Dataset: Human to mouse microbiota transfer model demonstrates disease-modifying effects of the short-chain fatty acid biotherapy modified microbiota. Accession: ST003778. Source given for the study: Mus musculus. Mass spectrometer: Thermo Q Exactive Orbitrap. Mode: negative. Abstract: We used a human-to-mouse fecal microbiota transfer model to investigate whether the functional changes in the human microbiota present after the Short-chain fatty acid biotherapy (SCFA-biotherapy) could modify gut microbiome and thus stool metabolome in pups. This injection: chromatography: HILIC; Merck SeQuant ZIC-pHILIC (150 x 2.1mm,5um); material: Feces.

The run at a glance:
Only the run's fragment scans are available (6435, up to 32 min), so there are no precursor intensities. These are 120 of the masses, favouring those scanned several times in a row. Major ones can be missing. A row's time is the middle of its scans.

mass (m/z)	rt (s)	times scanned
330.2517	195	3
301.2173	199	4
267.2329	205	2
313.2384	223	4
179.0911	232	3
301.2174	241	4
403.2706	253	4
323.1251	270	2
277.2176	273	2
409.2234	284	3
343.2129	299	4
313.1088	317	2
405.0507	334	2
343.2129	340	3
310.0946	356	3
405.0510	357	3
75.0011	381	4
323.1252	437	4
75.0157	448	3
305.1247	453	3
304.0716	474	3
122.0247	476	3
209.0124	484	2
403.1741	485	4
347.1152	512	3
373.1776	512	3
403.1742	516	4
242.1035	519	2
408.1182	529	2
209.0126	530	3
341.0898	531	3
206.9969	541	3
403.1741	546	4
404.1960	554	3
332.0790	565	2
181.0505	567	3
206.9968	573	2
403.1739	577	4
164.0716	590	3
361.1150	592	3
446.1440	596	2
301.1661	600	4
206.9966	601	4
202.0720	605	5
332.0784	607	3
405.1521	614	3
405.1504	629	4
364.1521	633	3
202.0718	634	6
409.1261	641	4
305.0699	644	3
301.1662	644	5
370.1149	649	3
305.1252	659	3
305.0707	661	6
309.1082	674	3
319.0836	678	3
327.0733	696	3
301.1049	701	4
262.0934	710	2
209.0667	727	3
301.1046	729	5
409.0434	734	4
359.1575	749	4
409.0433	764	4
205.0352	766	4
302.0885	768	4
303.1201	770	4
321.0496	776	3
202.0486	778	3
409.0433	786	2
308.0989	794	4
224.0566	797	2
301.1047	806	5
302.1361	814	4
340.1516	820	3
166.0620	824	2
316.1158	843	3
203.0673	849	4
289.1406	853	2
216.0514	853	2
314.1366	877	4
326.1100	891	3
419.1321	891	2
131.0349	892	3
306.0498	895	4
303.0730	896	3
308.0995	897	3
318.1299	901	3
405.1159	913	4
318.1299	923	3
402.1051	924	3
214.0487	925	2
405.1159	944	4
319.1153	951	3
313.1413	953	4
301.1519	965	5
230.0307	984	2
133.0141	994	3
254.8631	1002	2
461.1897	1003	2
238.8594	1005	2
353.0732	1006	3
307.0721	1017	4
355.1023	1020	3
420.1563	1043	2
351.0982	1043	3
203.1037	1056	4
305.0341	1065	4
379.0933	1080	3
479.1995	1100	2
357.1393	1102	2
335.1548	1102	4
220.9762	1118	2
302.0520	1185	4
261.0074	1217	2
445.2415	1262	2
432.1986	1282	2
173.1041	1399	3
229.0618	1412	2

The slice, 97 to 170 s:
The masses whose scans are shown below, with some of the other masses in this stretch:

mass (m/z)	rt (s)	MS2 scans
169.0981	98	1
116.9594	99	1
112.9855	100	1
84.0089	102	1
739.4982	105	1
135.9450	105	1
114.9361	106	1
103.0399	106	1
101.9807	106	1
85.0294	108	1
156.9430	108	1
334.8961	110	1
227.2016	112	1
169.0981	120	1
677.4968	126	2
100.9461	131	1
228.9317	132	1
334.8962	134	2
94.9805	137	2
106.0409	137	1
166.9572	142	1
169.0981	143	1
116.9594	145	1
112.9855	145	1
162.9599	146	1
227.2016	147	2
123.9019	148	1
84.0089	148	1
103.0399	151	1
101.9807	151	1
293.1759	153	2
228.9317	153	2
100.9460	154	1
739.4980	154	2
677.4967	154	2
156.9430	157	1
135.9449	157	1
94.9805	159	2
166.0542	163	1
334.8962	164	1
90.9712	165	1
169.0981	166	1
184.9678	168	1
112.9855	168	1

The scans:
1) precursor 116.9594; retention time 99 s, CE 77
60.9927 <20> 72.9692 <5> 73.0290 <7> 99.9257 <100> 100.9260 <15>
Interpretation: Reads as inorganic or metal-containing ion. The spectrum may be mixed.

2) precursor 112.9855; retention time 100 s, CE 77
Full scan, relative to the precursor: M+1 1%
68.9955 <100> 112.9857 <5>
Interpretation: Tentatively Trifluoroacetic acid, O=C(O)C(F)(F)F (C2HF3O2, [M-H]-). Likely class: Carboxylic acids and derivatives.
Fragment ions: m/z 68.9955 CF3- | m/z 112.9857 precursor
Candidates for C2HF3O2 [M-H]-, with the chance of each: Trifluoroacetic acid, O=C(O)C(F)(F)F 0.51 | 2,2-difluoro-2-hydroxyacetyl fluoride, O=C(F)C(O)(F)F 0.10 | 3,3,4-trifluorodioxetane, FC1OOC1(F)F 0.04 | other 0.35

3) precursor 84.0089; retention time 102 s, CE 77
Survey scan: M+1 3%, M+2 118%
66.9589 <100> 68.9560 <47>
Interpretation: Best ion formula, uncertain: C3H2NO2-.

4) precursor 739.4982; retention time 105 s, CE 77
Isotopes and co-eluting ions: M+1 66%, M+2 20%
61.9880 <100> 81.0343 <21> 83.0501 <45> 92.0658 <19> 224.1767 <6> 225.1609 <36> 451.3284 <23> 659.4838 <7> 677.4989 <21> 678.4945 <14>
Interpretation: By mass alone: 83.0501 C5H7O-, 81.0343 C5H5O-.

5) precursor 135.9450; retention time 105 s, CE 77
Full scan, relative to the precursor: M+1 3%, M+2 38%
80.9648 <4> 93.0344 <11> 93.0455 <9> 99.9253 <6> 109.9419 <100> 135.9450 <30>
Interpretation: Reads as inorganic or metal-containing ion.

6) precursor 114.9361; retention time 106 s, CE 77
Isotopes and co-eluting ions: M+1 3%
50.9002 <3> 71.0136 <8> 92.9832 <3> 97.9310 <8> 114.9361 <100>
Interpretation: Reads as inorganic or metal-containing ion.

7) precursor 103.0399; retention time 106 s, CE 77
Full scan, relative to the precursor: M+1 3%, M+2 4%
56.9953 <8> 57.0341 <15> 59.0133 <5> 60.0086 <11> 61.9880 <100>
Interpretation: Composition C4H7O3-; not identified further. Some main peaks are unassigned, so the spectrum may be mixed.

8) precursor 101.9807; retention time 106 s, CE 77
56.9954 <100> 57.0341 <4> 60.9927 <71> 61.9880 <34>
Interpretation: Likely salt cluster ion: HNO4Na-.

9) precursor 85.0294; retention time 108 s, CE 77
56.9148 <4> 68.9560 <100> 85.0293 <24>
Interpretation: Best ion formula, uncertain: C4H5O2-. The spectrum may be mixed.

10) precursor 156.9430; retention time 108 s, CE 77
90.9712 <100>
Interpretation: Reads as inorganic or metal-containing ion. The spectrum may be mixed.

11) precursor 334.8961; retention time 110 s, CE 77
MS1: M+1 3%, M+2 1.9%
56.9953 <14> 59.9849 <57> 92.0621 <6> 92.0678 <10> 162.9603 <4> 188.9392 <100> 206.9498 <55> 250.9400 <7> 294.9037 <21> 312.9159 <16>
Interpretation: Reads as inorganic or metal-containing ion.

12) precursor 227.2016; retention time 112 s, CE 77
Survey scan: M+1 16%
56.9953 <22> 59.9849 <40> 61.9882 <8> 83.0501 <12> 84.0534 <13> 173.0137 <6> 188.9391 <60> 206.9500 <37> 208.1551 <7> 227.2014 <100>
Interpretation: Best ion formula, uncertain: C14H27O2-. Some main peaks are unassigned, so the spectrum may be mixed.

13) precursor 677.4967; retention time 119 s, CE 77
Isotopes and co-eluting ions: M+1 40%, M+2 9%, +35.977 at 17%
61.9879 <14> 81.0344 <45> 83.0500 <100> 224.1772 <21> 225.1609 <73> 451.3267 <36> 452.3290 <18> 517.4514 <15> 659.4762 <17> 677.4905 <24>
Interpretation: Best ion formula, uncertain: C36H65N6O6-.
Fragment ions: m/z 81.0344 C5H5O- | m/z 83.0500 C5H7O- | m/z 224.1772 C12H22N3O- | m/z 225.1609 C12H21N2O2- | m/z 451.3267 C24H43N4O4- | m/z 517.4514 C33H59NO3-• | m/z 677.4905 precursor

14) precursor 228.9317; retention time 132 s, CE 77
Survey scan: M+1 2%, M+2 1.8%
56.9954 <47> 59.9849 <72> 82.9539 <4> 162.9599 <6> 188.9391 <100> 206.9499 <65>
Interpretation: Reads as inorganic or metal-containing ion.

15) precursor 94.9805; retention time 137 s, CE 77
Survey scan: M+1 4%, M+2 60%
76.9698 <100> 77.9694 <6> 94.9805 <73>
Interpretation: Reads as inorganic or metal-containing ion. A better scan would help confirm this.

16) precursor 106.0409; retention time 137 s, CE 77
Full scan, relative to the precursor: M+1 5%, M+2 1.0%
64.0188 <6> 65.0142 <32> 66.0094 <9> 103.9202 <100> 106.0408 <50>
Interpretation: Likely formula C5H5N3 ([M-H]-, ion C5H4N3-).

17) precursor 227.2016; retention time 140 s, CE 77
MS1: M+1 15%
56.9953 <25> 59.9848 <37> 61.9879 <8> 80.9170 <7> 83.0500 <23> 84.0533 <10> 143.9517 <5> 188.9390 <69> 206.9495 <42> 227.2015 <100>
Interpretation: Best ion formula, uncertain: C14H27O2-. Some main peaks are unassigned, so the spectrum may be mixed.

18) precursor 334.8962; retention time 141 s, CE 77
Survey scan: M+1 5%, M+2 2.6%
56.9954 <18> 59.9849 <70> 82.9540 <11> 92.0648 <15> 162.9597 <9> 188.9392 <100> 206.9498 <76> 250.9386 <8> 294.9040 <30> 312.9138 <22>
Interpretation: Reads as inorganic or metal-containing ion.

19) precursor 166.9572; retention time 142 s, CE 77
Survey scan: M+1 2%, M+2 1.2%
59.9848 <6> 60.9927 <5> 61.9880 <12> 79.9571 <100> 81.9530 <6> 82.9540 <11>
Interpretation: Reads as inorganic or metal-containing ion.

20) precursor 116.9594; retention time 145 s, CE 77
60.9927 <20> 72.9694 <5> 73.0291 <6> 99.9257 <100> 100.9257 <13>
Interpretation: Reads as inorganic or metal-containing ion. The spectrum may be mixed.

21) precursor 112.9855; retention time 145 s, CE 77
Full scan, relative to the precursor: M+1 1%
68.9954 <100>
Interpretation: Tentatively Trifluoroacetic acid, O=C(O)C(F)(F)F (C2HF3O2, [M-H]-). Likely class: Carboxylic acids and derivatives.
Fragment ions: m/z 68.9954 CF3-
Candidates for C2HF3O2 [M-H]-, with the chance of each: Trifluoroacetic acid, O=C(O)C(F)(F)F 0.52 | 2,2-difluoro-2-hydroxyacetyl fluoride, O=C(F)C(O)(F)F 0.10 | 3,3,4-trifluorodioxetane, FC1OOC1(F)F 0.04 | other 0.34

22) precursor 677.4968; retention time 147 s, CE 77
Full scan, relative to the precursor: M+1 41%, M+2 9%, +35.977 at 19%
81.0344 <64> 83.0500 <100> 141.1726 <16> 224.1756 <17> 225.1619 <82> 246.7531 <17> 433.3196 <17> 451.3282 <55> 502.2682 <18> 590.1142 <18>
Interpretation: By mass alone: 83.0500 C5H7O-, 81.0344 C5H5O-.

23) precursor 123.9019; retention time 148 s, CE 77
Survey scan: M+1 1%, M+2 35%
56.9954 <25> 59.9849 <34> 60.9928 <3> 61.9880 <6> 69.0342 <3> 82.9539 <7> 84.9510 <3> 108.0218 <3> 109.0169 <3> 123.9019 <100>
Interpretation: Unknown.

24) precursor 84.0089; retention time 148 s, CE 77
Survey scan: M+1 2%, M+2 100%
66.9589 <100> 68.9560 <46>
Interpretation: Best ion formula, uncertain: C3H2NO2-.

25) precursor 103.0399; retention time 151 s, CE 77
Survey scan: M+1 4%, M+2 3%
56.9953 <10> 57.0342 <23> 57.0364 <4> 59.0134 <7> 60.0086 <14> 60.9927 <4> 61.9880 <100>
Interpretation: Composition C4H7O3-; not identified further. Some main peaks are unassigned, so the spectrum may be mixed.

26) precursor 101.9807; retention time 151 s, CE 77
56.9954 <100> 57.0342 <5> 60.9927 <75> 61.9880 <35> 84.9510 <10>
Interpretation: Likely salt cluster ion: HNO4Na-.

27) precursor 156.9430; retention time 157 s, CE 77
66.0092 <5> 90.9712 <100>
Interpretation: Reads as inorganic or metal-containing ion. The spectrum may be mixed.

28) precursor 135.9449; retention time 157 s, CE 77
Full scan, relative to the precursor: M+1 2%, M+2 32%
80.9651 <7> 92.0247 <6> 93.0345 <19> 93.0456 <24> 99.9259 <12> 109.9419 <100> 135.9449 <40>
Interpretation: Reads as inorganic or metal-containing ion.

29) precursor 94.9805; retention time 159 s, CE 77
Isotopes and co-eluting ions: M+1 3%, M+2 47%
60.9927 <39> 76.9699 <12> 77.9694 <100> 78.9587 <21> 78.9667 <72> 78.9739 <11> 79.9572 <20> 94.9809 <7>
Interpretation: Reads as inorganic or metal-containing ion.

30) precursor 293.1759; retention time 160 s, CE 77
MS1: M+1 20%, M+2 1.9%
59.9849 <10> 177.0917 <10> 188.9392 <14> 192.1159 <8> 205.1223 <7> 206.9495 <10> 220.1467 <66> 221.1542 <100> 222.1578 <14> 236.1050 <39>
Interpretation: Likely formula C17H26O4 ([M-H]-, ion C17H25O4-).
Fragment ions: m/z 177.0917 C11H13O2- | m/z 205.1223 C13H17O2- | m/z 220.1467 C14H20O2-• | m/z 221.1542 C14H21O2- | m/z 236.1050 C13H16O4-•
Candidates for C17H26O4 [M-H]-, with the chance of each: CC(C)(C)C1=CC(O)(CCC(=O)O)C=C(C(C)(C)C)C1=O 0.33 | 2-(3,5-ditert-butyl-4-hydroxyphenoxy)propanoic acid, CC(Oc1cc(C(C)(C)C)c(O)c(C(C)(C)C)c1)C(=O)O 0.10 | other 0.57

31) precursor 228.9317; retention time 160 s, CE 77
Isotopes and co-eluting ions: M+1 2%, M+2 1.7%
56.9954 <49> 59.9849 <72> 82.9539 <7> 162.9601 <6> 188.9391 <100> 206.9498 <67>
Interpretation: Reads as inorganic or metal-containing ion.

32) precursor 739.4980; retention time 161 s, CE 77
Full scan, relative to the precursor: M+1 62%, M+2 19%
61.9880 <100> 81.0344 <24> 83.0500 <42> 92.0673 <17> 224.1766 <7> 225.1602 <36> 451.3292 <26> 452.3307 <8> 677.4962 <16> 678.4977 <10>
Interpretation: By mass alone: 83.0500 C5H7O-, 81.0344 C5H5O-.

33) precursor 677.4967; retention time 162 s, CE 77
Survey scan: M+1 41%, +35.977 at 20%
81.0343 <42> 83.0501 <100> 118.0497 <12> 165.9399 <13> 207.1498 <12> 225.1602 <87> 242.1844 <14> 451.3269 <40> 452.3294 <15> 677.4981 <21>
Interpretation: Best ion formula, uncertain: C36H65N6O6-.
Fragment ions: m/z 81.0343 C5H5O- | m/z 83.0501 C5H7O- | m/z 207.1498 C12H19N2O- | m/z 225.1602 C12H21N2O2- | m/z 451.3269 C24H43N4O4- | m/z 677.4981 precursor

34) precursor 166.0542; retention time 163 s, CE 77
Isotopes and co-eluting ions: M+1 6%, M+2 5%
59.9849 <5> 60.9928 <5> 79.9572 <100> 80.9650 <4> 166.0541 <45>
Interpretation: Level 4: C5H13NO3S | [M-H]-.
Fragment ions: m/z 60.9928 CHO3- | m/z 80.9650 HO3S- | m/z 166.0541 precursor

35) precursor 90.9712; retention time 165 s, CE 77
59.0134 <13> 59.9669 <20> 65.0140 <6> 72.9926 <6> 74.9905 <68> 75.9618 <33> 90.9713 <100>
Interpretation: No annotation.

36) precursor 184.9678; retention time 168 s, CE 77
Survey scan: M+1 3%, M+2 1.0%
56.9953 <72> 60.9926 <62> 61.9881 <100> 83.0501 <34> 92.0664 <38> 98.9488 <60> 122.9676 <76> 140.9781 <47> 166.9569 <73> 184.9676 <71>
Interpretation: Losses from the precursor: H2O to 166.9569, CO2 to 140.9781.

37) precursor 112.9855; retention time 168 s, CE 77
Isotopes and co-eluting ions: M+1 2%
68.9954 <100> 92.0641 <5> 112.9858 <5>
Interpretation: Likely formula C2HF3O2 ([M-H]-, ion C2F3O2-).
Fragment ions: m/z 68.9954 CF3- | m/z 112.9858 precursor
Candidates for C2HF3O2 [M-H]-, with the chance of each: Trifluoroacetic acid, O=C(O)C(F)(F)F 0.48 | 2,2-difluoro-2-hydroxyacetyl fluoride, O=C(F)C(O)(F)F 0.10 | difluoromethyl carbonofluoridate, O=C(F)OC(F)F 0.05 | other 0.37

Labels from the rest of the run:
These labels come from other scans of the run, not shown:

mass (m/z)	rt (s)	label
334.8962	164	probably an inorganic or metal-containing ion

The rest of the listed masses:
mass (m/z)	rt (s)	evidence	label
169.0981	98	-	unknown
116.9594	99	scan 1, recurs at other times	probably an inorganic or metal-containing ion (perhaps background, or a peak's tail)
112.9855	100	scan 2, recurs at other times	tentatively Trifluoroacetic acid, C2HF3O2 [M-H]-, usually a lab contaminant (perhaps background, or a peak's tail)
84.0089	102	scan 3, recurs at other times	tentatively C3H2NO2- (perhaps background, or a peak's tail)
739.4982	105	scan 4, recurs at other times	unknown (perhaps background, or a peak's tail)
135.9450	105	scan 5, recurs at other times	probably an inorganic or metal-containing ion (perhaps background, or a peak's tail)
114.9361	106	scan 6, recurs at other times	probably an inorganic or metal-containing ion (perhaps background, or a peak's tail)
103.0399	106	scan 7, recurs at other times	probably C4H7O3- (the spectrum may be mixed) (perhaps background, or a peak's tail)
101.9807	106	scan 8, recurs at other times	probably a salt cluster ion (perhaps background, or a peak's tail)
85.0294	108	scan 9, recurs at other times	tentatively C4H5O2- (the spectrum may be mixed) (perhaps background, or a peak's tail)
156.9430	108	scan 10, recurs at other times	probably an inorganic or metal-containing ion (perhaps background, or a peak's tail)
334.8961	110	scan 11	probably an inorganic or metal-containing ion
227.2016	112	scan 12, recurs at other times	tentatively C14H27O2- (the spectrum may be mixed) (perhaps background, or a peak's tail)
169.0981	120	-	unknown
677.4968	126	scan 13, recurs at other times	tentatively C36H65N6O6- (perhaps background, or a peak's tail)
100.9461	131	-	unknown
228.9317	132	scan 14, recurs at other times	probably an inorganic or metal-containing ion (perhaps background, or a peak's tail)
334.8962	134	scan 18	probably an inorganic or metal-containing ion
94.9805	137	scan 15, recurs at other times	probably an inorganic or metal-containing ion (perhaps background, or a peak's tail)
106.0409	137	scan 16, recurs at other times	probably C5H5N3 [M-H]- (perhaps background, or a peak's tail)
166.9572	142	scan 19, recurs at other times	probably an inorganic or metal-containing ion (perhaps background, or a peak's tail)
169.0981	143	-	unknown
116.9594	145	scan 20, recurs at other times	probably an inorganic or metal-containing ion (perhaps background, or a peak's tail)
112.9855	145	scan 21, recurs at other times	tentatively Trifluoroacetic acid, C2HF3O2 [M-H]-, usually a lab contaminant (perhaps background, or a peak's tail)
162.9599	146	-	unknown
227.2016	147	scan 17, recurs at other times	tentatively C14H27O2- (the spectrum may be mixed) (perhaps background, or a peak's tail)
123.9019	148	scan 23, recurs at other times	unknown (perhaps background, or a peak's tail)
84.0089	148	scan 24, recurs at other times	tentatively C3H2NO2- (perhaps background, or a peak's tail)
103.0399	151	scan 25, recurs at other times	probably C4H7O3- (the spectrum may be mixed) (perhaps background, or a peak's tail)
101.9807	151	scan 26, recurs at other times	probably a salt cluster ion (perhaps background, or a peak's tail)
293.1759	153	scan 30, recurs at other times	probably C17H26O4 [M-H]- (perhaps background, or a peak's tail)
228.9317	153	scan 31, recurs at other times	probably an inorganic or metal-containing ion (perhaps background, or a peak's tail)
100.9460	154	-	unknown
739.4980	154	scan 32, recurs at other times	unknown (perhaps background, or a peak's tail)
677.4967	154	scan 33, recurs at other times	tentatively C36H65N6O6- (perhaps background, or a peak's tail)
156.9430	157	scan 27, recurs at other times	probably an inorganic or metal-containing ion (perhaps background, or a peak's tail)
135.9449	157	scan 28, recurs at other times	probably an inorganic or metal-containing ion (perhaps background, or a peak's tail)
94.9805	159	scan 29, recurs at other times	probably an inorganic or metal-containing ion (perhaps background, or a peak's tail)
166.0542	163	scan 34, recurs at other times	probably C5H13NO3S [M-H]- (perhaps background, or a peak's tail)
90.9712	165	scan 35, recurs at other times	unknown (perhaps background, or a peak's tail)
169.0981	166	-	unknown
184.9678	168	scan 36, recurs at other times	unknown (perhaps background, or a peak's tail)
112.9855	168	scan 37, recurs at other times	probably C2HF3O2 [M-H]- (perhaps background, or a peak's tail)